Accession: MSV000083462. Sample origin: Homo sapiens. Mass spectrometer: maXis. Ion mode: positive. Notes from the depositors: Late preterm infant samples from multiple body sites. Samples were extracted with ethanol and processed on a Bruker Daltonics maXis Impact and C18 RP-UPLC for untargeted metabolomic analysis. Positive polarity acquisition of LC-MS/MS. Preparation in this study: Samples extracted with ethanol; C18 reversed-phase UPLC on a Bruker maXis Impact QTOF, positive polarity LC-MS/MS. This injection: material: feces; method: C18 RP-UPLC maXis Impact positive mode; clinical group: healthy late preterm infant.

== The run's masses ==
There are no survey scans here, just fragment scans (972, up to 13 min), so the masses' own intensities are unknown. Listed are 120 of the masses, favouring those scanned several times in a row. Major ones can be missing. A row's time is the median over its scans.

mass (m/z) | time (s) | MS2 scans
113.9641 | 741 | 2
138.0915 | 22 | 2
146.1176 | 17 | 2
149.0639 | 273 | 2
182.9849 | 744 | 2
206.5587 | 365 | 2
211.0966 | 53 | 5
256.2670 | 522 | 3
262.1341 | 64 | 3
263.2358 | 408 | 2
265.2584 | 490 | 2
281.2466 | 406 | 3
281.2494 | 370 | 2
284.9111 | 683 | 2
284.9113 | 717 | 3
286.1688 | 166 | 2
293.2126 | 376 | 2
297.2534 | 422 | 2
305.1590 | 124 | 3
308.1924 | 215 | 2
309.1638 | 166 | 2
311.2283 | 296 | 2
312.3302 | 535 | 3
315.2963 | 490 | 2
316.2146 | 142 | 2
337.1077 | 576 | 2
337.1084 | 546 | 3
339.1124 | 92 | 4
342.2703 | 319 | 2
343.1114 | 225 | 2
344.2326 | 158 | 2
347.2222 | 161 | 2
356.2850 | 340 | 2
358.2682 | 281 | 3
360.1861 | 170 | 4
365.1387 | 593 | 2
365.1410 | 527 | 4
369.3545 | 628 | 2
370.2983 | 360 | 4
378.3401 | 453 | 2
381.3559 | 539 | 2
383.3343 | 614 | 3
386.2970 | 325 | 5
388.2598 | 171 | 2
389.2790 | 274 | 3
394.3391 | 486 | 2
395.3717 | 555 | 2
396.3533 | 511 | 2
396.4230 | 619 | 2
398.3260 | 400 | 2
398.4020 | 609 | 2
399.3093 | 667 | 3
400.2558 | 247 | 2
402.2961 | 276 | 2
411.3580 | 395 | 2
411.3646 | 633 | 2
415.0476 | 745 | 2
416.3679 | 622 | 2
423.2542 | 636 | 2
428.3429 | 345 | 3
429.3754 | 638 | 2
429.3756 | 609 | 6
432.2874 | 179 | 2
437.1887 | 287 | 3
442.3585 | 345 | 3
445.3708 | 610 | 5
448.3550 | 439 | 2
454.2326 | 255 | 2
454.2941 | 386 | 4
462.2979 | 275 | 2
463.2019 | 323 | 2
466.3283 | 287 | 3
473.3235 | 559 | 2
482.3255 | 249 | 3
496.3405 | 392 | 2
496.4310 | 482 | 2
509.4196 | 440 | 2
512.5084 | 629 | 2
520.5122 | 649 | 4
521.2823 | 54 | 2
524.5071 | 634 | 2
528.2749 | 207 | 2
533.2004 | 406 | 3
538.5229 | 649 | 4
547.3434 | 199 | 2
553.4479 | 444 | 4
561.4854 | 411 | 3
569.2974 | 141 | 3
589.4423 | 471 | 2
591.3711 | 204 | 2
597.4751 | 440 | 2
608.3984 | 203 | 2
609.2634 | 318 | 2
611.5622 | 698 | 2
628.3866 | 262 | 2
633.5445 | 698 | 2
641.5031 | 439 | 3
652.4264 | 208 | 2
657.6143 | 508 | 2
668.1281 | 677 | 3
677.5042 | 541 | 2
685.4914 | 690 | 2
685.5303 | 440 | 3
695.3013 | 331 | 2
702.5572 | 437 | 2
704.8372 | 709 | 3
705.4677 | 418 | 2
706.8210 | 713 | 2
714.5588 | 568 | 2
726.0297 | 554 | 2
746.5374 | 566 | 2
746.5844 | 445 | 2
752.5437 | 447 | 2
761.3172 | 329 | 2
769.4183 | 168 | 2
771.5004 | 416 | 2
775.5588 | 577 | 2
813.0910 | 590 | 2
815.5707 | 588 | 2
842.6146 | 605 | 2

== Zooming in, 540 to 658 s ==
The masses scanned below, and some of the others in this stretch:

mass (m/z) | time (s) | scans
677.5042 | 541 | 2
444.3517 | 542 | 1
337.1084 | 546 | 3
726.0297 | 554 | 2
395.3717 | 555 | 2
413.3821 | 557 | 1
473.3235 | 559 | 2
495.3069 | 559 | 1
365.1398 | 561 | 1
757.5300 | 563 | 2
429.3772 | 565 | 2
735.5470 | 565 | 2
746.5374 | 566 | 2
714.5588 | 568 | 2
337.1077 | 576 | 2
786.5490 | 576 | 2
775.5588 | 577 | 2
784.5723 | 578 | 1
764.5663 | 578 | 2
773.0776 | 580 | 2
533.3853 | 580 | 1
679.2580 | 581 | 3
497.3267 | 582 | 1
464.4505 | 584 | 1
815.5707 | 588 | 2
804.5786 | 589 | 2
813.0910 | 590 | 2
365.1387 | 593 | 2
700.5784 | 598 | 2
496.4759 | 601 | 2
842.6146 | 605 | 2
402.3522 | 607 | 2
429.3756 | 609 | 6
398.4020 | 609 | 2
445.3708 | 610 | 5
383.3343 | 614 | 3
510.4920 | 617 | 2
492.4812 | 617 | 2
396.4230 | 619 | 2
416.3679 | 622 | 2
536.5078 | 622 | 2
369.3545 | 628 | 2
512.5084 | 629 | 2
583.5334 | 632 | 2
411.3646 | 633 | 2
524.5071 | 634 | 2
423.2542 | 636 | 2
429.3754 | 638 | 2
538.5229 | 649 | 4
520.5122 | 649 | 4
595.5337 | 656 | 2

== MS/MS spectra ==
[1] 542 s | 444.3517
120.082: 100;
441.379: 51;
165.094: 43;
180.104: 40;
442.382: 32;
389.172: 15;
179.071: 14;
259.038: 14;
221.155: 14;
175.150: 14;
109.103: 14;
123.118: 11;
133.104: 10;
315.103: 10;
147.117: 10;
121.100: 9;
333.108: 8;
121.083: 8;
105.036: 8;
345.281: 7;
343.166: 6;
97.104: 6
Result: Ion C28H46NO3+, likely [M+H]+ of C28H45NO3; structure open. Estimated probability 0.88. Likely class: Carboxylic acids and derivatives.
Peak formulas, by exact mass:
  109.103 C8H13+
  120.082 C8H10N+
  121.100 C9H13+
  123.118 C9H15+
  133.104 C10H13+
  147.117 C11H15+
  165.094 C10H13O2+
  175.150 C13H19+
  179.071 C10H11O3+
  180.104 C10H14NO2+
  221.155 C14H21O2+
  345.281 C23H37O2+ (loss of C5H9NO)

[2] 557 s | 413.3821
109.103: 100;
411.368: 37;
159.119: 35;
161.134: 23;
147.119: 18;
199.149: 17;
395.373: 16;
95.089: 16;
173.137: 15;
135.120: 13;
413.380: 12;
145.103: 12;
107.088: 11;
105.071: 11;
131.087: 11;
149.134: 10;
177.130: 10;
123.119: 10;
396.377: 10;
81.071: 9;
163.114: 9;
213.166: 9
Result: Ion formula C29H49O+; adduct and structure open. A better scan would help confirm this. Estimated probability 0.96.
Peak formulas, by exact mass:
  81.071 C6H9+
  105.071 C8H9+
  107.088 C8H11+
  109.103 C8H13+
  123.119 C9H15+
  131.087 C10H11+
  145.103 C11H13+
  147.119 C11H15+
  149.134 C11H17+
  159.119 C12H15+
  161.134 C12H17+
  163.114 C11H15O+
  177.130 C12H17O+
  199.149 C15H19+
  213.166 C16H21+
  395.373 C29H47+ (loss of H2O)
  413.380 C29H49O+ (precursor)

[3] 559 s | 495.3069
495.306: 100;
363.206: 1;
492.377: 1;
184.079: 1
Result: Ion formula C29H45NaO3P+; adduct and structure open. This ion alone may not settle the call.

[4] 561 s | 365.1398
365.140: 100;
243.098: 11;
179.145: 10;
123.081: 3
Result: Tentative composition C20H22NaO5+. A better scan would help confirm this. Estimated probability 0.84.
Peak formulas, by exact mass:
  123.081 C8H11O+
  179.145 C12H19O+ (loss of C8H3NaO4)
  243.098 C13H16NaO3+ (loss of C7H6O2)
  365.140 C20H22NaO5+ (precursor)

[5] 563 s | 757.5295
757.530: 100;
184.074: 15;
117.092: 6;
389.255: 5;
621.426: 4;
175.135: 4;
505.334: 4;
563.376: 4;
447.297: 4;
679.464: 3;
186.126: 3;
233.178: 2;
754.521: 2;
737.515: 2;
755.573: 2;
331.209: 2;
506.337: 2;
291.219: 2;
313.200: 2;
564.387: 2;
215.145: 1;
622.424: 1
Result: Tentative composition C42H75N2NaO6P+. This ion alone may not settle the call. Estimated probability 0.85.
Peak formulas, by exact mass:
  117.092 C6H13O2+
  175.135 C9H19O3+
  186.126 C11H17NNa+
  215.145 C15H19O+
  757.530 C42H75N2NaO6P+ (precursor)

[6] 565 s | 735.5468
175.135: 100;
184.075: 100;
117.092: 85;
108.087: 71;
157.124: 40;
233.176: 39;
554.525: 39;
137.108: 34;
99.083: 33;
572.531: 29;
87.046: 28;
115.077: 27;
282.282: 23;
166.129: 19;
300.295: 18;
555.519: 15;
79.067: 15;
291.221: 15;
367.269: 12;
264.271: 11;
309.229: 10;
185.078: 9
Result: Tentative composition C42H76N2O6P+. A better scan would help confirm this. Estimated probability 0.76.
Peak formulas, by exact mass:
  87.046 C4H7O2+
  115.077 C6H11O2+
  117.092 C6H13O2+
  157.124 C9H17O2+
  264.271 C18H34N+
  282.282 C18H36NO+
  367.269 C25H35O2+

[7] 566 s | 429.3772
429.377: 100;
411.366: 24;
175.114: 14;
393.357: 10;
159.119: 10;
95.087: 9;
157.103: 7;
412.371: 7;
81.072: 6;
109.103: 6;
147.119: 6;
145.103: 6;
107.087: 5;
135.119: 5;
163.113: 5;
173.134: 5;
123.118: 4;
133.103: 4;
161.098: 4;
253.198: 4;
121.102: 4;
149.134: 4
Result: [M+H]+ of C29H48O2; a weak lead is CCC(CCC(C)C1CCC2C3C(=O)C=C4CC(O)CCC4(C)C3CCC12C)C(C)C or something close to it. Estimated probability 0.51. Likely class: Steroids and steroid derivatives.
Peak formulas, by exact mass:
  81.072 C6H9+
  95.087 C7H11+
  107.087 C8H11+
  109.103 C8H13+
  121.102 C9H13+
  123.118 C9H15+
  133.103 C10H13+
  135.119 C10H15+
  145.103 C11H13+
  147.119 C11H15+
  149.134 C11H17+
  157.103 C12H13+
  159.119 C12H15+
  161.098 C11H13O+
  163.113 C11H15O+
  173.134 C13H17+
  175.114 C12H15O+
  393.357 C29H45+ (loss of 2 H2O)
  411.366 C29H47O+ (loss of H2O)
  429.377 C29H49O2+ (precursor)
Chance of each structure for C29H48O2 [M+H]+:
  CCC(CCC(C)C1CCC2C3C(=O)C=C4CC(O)CCC4(C)C3CCC12C)C(C)C, p=0.35
  CCC(CCC(C)C1CCC2C3C(C=O)=C4CC(O)CCC4(C)C3CCC12C)C(C)C, p=0.07
  Stigmastane-3,6-dione, CCC(CCC(C)C1CCC2C3CC(=O)C4CC(=O)CCC4(C)C3CCC12C)C(C)C, p=0.05
  something else, p=0.53

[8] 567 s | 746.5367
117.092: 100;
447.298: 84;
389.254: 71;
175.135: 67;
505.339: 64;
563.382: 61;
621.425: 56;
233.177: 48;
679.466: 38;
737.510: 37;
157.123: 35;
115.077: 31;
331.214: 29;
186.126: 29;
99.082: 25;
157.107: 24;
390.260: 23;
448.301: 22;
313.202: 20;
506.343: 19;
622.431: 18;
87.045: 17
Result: By mass alone: 87.045 C4H7O2+. Formula candidates: C47H72NO6+ 0.10. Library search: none.

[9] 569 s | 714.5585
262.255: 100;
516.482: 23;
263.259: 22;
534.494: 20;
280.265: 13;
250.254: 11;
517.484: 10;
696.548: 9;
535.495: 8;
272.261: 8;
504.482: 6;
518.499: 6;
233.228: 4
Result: A weak lead: HexCer 34:2;O3, C40H75NO9, [M+H]+. Estimated probability 0.53.
Peak formulas, by exact mass:
  233.228 C17H29+
  250.254 C17H32N+
  262.255 C18H32N+
  272.261 C16H34NO2+
  280.265 C18H34NO+
  504.482 C33H62NO2+
  516.482 C34H62NO2+ (loss of C6H14O7)
  518.499 C34H64NO2+ (loss of C6H12O7)
  534.494 C34H64NO3+ (loss of C6H12O6)
  696.548 C40H74NO8+ (loss of H2O)

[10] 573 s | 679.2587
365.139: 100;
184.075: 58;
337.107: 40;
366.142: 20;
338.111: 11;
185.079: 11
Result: Formula candidates: C31H44NaO15+ 0.10. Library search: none.

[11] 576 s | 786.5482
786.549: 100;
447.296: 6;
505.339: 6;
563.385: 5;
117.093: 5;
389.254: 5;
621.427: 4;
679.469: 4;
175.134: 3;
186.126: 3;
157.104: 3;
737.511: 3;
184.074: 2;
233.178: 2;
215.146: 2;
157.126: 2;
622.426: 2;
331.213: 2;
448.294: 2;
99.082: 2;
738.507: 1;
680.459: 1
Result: Tentative composition C44H78NNaO7P+. This ion alone may not settle the call. Estimated probability 0.74.
Peak formulas, by exact mass:
  99.082 C6H11O+
  117.093 C6H13O2+
  175.134 C9H19O3+
  186.126 C11H17NNa+
  215.146 C15H19O+
  448.294 C24H44NNaO3P+
  786.549 C44H78NNaO7P+ (precursor)

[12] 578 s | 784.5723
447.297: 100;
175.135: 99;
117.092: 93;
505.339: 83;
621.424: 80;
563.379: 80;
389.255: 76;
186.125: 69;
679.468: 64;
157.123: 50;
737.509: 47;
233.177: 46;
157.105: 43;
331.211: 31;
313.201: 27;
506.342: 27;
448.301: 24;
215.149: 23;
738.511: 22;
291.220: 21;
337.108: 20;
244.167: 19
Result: [M]+ of C44H83NO6PS; a weak lead is arachidonoyl monothiophosphatidylcholine, CCCCCC=CCC=CCC=CCC=CCCCC(=O)SC(COCCCCCCCCCCCCCCCC)COP(=O)(O)OCC[N+](C)(C)C or something close to it. A better scan would help confirm this. Estimated probability 0.59.
Peak formulas, by exact mass:
  117.092 C6H13O2+
  157.105 C9H17S+
  157.123 C9H17O2+
  175.135 C9H19O3+
  215.149 C12H23OS+
  389.255 C24H37O2S+
  447.297 C27H43O3S+
Chance of each structure for C44H83NO6PS [M]+:
  arachidonoyl monothiophosphatidylcholine, CCCCCC=CCC=CCC=CCC=CCCCC(=O)SC(COCCCCCCCCCCCCCCCC)COP(=O)(O)OCC[N+](C)(C)C, p=0.33
  something else, p=0.67

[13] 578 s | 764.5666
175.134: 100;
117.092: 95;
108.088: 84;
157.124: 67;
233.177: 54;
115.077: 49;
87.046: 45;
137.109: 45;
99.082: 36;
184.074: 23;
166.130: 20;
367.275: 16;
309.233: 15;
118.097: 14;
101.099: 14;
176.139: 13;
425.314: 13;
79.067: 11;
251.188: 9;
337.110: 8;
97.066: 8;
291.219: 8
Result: A weak lead: PC O-36:6, C44H78NO7P, [M+H]+. A better scan would help confirm this. Estimated probability 0.61.
Peak formulas, by exact mass:
  87.046 C4H7O2+
  97.066 C6H9O+
  99.082 C6H11O+
  115.077 C6H11O2+
  117.092 C6H13O2+
  157.124 C9H17O2+
  175.134 C9H19O3+
  184.074 C5H15NO4P+
  233.177 C12H25O4+

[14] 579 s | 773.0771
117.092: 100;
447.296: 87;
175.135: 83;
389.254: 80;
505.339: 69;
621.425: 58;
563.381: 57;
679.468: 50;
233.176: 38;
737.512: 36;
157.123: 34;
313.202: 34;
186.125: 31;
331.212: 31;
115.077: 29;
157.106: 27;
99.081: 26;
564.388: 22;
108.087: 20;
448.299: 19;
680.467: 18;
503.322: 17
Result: No confident formula. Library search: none.

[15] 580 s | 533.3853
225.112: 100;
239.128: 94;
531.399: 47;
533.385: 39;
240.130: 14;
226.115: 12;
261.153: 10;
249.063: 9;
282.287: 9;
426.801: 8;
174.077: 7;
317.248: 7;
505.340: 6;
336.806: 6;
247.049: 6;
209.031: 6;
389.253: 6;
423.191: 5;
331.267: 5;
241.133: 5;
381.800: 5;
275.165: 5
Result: Tentative composition C30H54NaO6+. This ion alone may not settle the call. Estimated probability 0.58.
Peak formulas, by exact mass:
  261.153 C16H21O3+
  331.267 C22H35O2+
  533.385 C30H54NaO6+ (precursor)

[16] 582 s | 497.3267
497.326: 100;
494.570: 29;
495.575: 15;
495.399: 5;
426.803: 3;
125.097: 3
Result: Ion formula C29H46NaO5+; adduct and structure open. This ion alone may not settle the call.

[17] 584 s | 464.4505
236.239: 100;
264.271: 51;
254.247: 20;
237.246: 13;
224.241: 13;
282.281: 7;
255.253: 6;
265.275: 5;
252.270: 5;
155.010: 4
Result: A weak lead: Cer 30:1;O2, C30H59NO3, [M+H-H2O]+. Estimated probability 0.67.
Peak formulas, by exact mass:
  224.241 C15H30N+
  236.239 C16H30N+
  252.270 C17H34N+
  254.247 C16H32NO+
  264.271 C18H34N+
  282.281 C18H36NO+ (loss of C12H22O)

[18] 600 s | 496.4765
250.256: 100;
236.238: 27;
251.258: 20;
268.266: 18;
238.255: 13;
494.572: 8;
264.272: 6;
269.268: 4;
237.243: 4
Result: Ion C31H62NO3+, likely [M+H]+ of C31H61NO3; structure open. Estimated probability 0.97. Likely class: Sphingolipids.
Peak formulas, by exact mass:
  236.238 C16H30N+
  238.255 C16H32N+
  250.256 C17H32N+
  264.272 C18H34N+
  268.266 C17H34NO+

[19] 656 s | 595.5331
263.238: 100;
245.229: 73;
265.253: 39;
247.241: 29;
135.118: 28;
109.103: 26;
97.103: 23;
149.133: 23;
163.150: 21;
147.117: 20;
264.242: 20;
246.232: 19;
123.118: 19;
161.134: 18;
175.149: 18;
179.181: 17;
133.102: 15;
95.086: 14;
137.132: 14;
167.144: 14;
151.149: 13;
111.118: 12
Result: Tentative composition C37H71O5+.
Peak formulas, by exact mass:
  95.086 C7H11+
  97.103 C7H13+
  109.103 C8H13+
  111.118 C8H15+
  123.118 C9H15+
  133.102 C10H13+
  135.118 C10H15+
  137.132 C10H17+
  147.117 C11H15+
  149.133 C11H17+
  151.149 C11H19+
  161.134 C12H17+
  163.150 C12H19+
  167.144 C11H19O+
  175.149 C13H19+
  179.181 C13H23+
  245.229 C18H29+
  247.241 C18H31+
  263.238 C18H31O+
  265.253 C18H33O+

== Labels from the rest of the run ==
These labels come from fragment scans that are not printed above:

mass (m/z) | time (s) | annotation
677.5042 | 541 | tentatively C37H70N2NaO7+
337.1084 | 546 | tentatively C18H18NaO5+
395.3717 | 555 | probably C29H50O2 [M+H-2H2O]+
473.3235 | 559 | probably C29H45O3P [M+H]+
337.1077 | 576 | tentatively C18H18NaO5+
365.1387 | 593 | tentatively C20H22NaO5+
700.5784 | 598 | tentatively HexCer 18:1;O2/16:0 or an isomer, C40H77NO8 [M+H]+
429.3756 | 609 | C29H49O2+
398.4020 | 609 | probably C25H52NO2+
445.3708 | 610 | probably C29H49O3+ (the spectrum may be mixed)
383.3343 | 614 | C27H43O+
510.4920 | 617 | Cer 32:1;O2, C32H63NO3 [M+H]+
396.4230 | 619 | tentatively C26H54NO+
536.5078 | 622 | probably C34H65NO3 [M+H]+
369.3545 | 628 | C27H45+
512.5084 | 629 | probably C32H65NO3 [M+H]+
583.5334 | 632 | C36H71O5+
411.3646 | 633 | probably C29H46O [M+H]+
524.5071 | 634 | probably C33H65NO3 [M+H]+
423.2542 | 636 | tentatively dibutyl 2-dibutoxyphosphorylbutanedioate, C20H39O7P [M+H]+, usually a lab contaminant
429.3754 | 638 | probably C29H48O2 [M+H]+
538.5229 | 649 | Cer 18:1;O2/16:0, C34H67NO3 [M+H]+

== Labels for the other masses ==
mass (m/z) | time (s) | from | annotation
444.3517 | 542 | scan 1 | probably C28H45NO3 [M+H]+
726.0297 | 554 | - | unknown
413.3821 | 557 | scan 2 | probably C29H49O+
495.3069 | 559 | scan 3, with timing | probably [M+Na]+ of the molecule that gives 473.3235 (C29H45O3P)
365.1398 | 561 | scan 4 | tentatively C20H22NaO5+
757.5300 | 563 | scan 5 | tentatively C42H75N2NaO6P+
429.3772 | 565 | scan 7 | tentatively CCC(CCC(C)C1CCC2C3C(=O)C=C4CC(O)CCC4(C)C3CCC12C)C(C)C or an isomer, C29H48O2 [M+H]+
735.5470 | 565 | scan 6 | tentatively C42H76N2O6P+
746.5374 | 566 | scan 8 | unknown
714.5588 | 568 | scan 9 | tentatively HexCer 34:2;O3, C40H75NO9 [M+H]+
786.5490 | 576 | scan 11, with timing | probably [M+Na]+ of the molecule that gives 764.5663 (tentatively PC O-36:6)
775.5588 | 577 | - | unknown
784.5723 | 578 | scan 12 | tentatively arachidonoyl monothiophosphatidylcholine or an isomer, C44H83NO6PS [M]+
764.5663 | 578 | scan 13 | tentatively PC O-36:6, C44H78NO7P [M+H]+
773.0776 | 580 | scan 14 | unknown
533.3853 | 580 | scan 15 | tentatively C30H54NaO6+
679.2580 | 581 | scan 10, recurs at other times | unknown (perhaps background, or a peak's tail)
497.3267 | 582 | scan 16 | probably C29H46NaO5+
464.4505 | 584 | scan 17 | tentatively Cer 30:1;O2, C30H59NO3 [M+H-H2O]+
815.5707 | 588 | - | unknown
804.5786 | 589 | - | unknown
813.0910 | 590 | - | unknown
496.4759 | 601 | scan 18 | probably C31H61NO3 [M+H]+
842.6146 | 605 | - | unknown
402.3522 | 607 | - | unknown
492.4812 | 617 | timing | probably [M+H-H2O]+ of the molecule that gives 510.4920 (Cer 32:1;O2)
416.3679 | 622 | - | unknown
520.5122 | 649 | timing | probably [M+H-H2O]+ of the molecule that gives 538.5229 (Cer 18:1;O2/16:0)
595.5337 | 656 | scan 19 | tentatively C37H71O5+

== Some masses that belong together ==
- At 559 s, 2 masses probably come from one molecule, C29H45O3P: 473.3235 [M+H]+ and 495.3069 [M+Na]+.
- At 578 s, 2 masses probably come from one molecule, tentatively PC O-36:6 (C44H78NO7P): 764.5663 [M+H]+ and 786.5490 [M+Na]+.
- At 617 s, 2 masses probably come from one molecule, Cer 32:1;O2 (C32H63NO3): 510.4920 [M+H]+ and 492.4812 [M+H-H2O]+.
- At 649 s, 2 masses probably come from one molecule, Cer 18:1;O2/16:0 (C34H67NO3): 538.5229 [M+H]+ and 520.5122 [M+H-H2O]+.